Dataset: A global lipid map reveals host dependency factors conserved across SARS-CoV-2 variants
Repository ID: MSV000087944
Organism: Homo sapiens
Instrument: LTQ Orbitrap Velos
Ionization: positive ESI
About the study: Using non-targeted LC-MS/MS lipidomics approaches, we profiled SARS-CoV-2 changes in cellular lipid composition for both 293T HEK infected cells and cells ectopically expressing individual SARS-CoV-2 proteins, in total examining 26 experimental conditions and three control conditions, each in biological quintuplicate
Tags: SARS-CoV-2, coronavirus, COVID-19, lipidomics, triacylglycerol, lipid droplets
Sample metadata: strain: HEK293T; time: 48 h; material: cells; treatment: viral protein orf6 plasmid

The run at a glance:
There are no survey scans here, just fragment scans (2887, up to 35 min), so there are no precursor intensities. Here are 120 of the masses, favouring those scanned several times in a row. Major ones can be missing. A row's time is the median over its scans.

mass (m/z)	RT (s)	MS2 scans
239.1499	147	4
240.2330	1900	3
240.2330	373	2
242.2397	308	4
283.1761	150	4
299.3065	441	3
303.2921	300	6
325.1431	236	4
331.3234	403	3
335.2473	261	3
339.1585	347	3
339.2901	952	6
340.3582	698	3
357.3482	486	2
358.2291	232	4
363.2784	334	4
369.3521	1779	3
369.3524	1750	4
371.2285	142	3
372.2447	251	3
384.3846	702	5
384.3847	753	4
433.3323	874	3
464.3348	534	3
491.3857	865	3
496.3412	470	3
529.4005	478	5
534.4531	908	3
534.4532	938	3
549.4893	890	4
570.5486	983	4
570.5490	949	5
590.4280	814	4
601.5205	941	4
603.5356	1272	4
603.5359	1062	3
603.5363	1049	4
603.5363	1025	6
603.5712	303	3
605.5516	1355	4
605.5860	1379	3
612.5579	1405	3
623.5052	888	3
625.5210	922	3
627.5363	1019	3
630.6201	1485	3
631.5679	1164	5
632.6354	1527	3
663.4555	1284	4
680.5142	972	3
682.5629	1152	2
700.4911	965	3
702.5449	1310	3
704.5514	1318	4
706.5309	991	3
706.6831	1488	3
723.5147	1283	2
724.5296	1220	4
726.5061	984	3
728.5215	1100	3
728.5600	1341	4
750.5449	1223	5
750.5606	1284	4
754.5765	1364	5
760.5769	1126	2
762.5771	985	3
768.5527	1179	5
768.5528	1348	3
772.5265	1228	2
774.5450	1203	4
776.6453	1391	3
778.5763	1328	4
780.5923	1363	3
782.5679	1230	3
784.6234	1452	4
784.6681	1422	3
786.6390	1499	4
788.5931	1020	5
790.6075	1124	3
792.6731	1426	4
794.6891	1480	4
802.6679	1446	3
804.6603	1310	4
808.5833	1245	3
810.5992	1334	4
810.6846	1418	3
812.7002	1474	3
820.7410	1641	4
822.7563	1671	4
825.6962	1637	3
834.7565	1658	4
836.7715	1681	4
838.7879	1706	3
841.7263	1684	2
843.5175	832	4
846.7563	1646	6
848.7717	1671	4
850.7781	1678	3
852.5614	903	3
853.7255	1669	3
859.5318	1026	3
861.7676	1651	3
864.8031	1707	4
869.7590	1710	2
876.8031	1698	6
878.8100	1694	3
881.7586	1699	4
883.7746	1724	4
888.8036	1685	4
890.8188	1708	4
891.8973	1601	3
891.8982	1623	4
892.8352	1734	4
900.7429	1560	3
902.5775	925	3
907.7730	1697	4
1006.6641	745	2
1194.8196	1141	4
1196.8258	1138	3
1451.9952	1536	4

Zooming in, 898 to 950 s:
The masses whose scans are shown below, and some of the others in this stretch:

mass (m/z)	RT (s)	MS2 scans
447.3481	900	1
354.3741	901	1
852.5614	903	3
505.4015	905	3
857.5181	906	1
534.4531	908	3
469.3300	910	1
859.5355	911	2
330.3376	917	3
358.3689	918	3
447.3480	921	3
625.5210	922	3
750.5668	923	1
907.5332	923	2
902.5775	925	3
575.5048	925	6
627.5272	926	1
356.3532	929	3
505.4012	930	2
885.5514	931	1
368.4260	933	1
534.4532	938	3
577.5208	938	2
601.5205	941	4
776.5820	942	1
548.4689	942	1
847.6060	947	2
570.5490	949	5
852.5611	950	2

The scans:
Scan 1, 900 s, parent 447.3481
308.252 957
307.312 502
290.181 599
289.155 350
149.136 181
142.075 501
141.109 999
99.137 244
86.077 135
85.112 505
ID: Ion formula probably C28H47O4+. This scan alone may not settle the call. Much of the strong signal is not assigned to this ion.

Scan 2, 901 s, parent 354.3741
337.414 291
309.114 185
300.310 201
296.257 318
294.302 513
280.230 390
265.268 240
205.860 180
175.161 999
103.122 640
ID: Ion formula probably C23H48NO+. This scan alone may not settle the call. Much of the strong signal is not assigned to this ion.

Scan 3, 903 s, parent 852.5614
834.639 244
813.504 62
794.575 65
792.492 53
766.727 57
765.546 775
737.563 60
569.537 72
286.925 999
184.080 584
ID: Ion formula probably C48H79NNaO10+. Another ion of the same compound would help confirm this.

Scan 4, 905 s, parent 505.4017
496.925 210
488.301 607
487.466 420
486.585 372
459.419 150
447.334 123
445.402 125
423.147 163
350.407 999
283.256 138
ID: Ion formula probably C30H53N2O4+. This scan alone may not settle the call. Much of the strong signal is not assigned to this ion.

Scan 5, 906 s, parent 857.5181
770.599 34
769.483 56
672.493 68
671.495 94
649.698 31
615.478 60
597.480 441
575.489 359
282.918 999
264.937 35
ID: Ion formula probably C43H79NaO13P+. This scan alone may not settle the call. Much of the strong signal is not assigned to this ion.

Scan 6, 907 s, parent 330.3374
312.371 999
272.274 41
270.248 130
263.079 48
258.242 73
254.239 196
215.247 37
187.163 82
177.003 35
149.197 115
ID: Ion formula probably C20H44NO2+. Much of the strong signal is not assigned to this ion.

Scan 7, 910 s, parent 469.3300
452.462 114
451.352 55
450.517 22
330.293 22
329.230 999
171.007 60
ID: Ion formula probably C28H46NaO4+. This scan alone may not settle the call. Much of the strong signal is not assigned to this ion.

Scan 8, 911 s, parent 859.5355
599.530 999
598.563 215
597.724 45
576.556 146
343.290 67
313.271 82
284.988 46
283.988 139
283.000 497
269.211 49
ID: Ion formula probably C45H80O13P+. This scan alone may not settle the call.

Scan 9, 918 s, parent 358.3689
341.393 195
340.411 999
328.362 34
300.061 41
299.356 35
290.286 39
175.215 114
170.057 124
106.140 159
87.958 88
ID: Ion formula probably C22H48NO2+.

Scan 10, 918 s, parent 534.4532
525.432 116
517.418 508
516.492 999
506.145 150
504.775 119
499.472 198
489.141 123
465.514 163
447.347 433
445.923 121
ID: Ion formula probably C33H60NO4+. Much of the strong signal is not assigned to this ion.

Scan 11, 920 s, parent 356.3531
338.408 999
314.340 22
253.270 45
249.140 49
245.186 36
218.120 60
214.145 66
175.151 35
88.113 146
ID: Composition C22H46NO2+; not identified further. Much of the strong signal is not assigned to this ion.

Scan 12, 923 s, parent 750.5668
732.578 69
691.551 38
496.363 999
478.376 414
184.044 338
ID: Ion formula probably C40H81NO9P+. This scan alone may not settle the call.

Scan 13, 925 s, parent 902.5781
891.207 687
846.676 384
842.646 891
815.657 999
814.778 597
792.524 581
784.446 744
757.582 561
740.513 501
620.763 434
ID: Ion formula probably C47H85NO13P+. This scan alone may not settle the call.

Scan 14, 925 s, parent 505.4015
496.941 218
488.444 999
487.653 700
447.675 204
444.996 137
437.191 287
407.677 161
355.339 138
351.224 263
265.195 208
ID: Ion formula probably C30H53N2O4+. This scan alone may not settle the call. Much of the strong signal is not assigned to this ion.

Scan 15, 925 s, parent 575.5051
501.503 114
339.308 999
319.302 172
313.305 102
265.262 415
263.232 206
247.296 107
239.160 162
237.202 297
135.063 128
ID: Ion formula probably C37H67O4+. This scan alone may not settle the call. Much of the strong signal is not assigned to this ion.

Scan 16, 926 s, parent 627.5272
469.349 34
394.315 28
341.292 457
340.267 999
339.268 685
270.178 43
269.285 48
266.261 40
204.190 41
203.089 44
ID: Ion formula probably C41H69O4+. The selected precursor is its M+2 isotope peak.

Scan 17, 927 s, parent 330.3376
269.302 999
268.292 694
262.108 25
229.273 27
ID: Ion formula probably C20H44NO2+. Much of the strong signal is not assigned to this ion.

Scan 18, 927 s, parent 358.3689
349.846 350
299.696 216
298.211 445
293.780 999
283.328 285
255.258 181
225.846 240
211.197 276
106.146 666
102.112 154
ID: Ion formula probably C22H48NO2+.

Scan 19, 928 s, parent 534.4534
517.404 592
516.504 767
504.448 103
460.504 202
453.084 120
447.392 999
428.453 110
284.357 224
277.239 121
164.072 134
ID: Ion formula probably C33H60NO4+. This scan alone may not settle the call. Much of the strong signal is not assigned to this ion.

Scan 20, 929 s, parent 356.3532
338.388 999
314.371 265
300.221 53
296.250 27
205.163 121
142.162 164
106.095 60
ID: Composition C22H46NO2+; not identified further. Much of the strong signal is not assigned to this ion.

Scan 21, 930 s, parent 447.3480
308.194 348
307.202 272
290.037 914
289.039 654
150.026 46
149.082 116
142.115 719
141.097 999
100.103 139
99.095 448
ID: Ion formula probably C28H47O4+. This scan alone may not settle the call. Much of the strong signal is not assigned to this ion.

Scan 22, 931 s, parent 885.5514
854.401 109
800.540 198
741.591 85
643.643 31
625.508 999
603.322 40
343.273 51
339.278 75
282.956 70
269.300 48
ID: Probably PI 38:5, C47H81O13P, as [M+H]+. This scan alone may not settle the call. Confidence 0.75.
Assigned peaks:
- 625.508: C37H69O7+

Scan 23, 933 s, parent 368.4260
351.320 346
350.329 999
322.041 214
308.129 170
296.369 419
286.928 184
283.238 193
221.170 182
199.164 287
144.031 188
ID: Ion formula probably C25H54N+. Much of the strong signal is not assigned to this ion.

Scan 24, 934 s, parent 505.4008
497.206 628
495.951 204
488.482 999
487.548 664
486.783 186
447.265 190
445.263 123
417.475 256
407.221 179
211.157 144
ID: Ion formula probably C30H53N2O4+. This scan alone may not settle the call. Much of the strong signal is not assigned to this ion.

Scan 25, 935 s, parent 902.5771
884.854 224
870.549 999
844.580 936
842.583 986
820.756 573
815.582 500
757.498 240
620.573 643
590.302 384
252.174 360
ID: Ion formula probably C47H85NO13P+.

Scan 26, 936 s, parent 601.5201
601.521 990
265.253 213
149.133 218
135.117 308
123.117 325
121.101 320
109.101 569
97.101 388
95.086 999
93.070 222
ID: C39H69O4+; most likely C39H70O5 as [M+H-H2O]+. No structure assigned. Confidence 0.83.
Assigned peaks:
- 601.521: C39H69O4+ precursor
- 265.253: C18H33O+
- 149.133: C11H17+
- 135.117: C10H15+
- 123.117: C9H15+
- 121.101: C9H13+
- 109.101: C8H13+
- 97.101: C7H13+
- 95.086: C7H11+
- 93.070: C7H9+

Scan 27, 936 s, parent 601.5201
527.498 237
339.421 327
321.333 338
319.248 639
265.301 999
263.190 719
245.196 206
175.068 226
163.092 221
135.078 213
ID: Ion formula probably C39H69O4+. This scan alone may not settle the call. Much of the strong signal is not assigned to this ion.

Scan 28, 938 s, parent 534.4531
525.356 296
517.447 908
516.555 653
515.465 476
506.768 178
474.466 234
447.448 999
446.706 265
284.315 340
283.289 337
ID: Ion formula probably C33H60NO4+. Much of the strong signal is not assigned to this ion.

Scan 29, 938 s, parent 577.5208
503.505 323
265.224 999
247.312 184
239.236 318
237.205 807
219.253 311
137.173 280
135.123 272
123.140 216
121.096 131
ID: Composition C37H69O4+; not identified further. This scan alone may not settle the call. Much of the strong signal is not assigned to this ion.

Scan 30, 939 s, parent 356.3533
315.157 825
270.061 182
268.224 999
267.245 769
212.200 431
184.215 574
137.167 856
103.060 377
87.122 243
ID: Ion formula probably C22H46NO2+. Much of the strong signal is not assigned to this ion.

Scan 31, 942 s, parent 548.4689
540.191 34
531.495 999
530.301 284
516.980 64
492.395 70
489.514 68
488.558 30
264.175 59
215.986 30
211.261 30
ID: Ion formula probably C34H62NO4+. This scan alone may not settle the call. Much of the strong signal is not assigned to this ion.

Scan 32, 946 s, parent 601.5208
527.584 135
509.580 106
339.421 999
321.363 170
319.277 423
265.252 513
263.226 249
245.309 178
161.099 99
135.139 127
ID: Ion formula probably C39H69O4+. This scan alone may not settle the call.

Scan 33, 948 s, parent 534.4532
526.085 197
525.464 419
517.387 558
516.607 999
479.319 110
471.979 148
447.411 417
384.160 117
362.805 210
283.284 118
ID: Ion formula probably C33H60NO4+. This scan alone may not settle the call. Much of the strong signal is not assigned to this ion.

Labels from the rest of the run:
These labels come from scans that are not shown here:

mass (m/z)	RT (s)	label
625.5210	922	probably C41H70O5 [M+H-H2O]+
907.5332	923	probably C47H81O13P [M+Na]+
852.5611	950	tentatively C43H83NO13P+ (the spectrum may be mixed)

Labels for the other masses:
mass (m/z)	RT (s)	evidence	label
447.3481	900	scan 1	tentatively C28H47O4+ (the spectrum may be mixed)
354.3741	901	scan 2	tentatively C23H48NO+ (the spectrum may be mixed)
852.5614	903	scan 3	tentatively C48H79NNaO10+
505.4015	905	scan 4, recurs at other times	tentatively C30H53N2O4+ (the spectrum may be mixed) (perhaps background, or a peak's tail)
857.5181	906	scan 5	tentatively C43H79NaO13P+ (the spectrum may be mixed)
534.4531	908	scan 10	tentatively C33H60NO4+ (the spectrum may be mixed)
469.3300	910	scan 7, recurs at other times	tentatively C28H46NaO4+ (the spectrum may be mixed) (perhaps background, or a peak's tail)
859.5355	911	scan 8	tentatively C45H80O13P+
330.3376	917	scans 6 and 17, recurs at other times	tentatively C20H44NO2+ (the spectrum may be mixed) (perhaps background, or a peak's tail)
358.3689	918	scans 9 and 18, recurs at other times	tentatively C22H48NO2+ (perhaps background, or a peak's tail)
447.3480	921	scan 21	tentatively C28H47O4+ (the spectrum may be mixed)
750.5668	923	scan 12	tentatively C40H81NO9P+
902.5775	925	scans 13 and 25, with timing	probably [M+NH4]+ of the molecule that gives 907.5332 (C47H81O13P)
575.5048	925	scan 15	tentatively C37H67O4+ (the spectrum may be mixed)
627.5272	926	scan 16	perhaps an isotope peak of C41H69O4+
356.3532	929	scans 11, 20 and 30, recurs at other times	probably C22H46NO2+ (the spectrum may be mixed) (perhaps background, or a peak's tail)
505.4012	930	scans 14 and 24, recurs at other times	tentatively C30H53N2O4+ (the spectrum may be mixed) (perhaps background, or a peak's tail)
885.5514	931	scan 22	likely PI 38:5, C47H81O13P [M+H]+
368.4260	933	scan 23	tentatively C25H54N+ (the spectrum may be mixed)
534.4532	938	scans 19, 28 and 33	tentatively C33H60NO4+ (the spectrum may be mixed)
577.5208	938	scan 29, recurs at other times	probably C37H69O4+ (the spectrum may be mixed) (perhaps background, or a peak's tail)
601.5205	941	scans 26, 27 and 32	probably C39H70O5 [M+H-H2O]+
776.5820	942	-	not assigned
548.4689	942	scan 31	tentatively C34H62NO4+ (the spectrum may be mixed)
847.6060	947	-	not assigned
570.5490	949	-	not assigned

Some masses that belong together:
- At 923 s, 2 masses probably come from one molecule, C47H81O13P: 907.5332 [M+Na]+ and 902.5775 [M+NH4]+.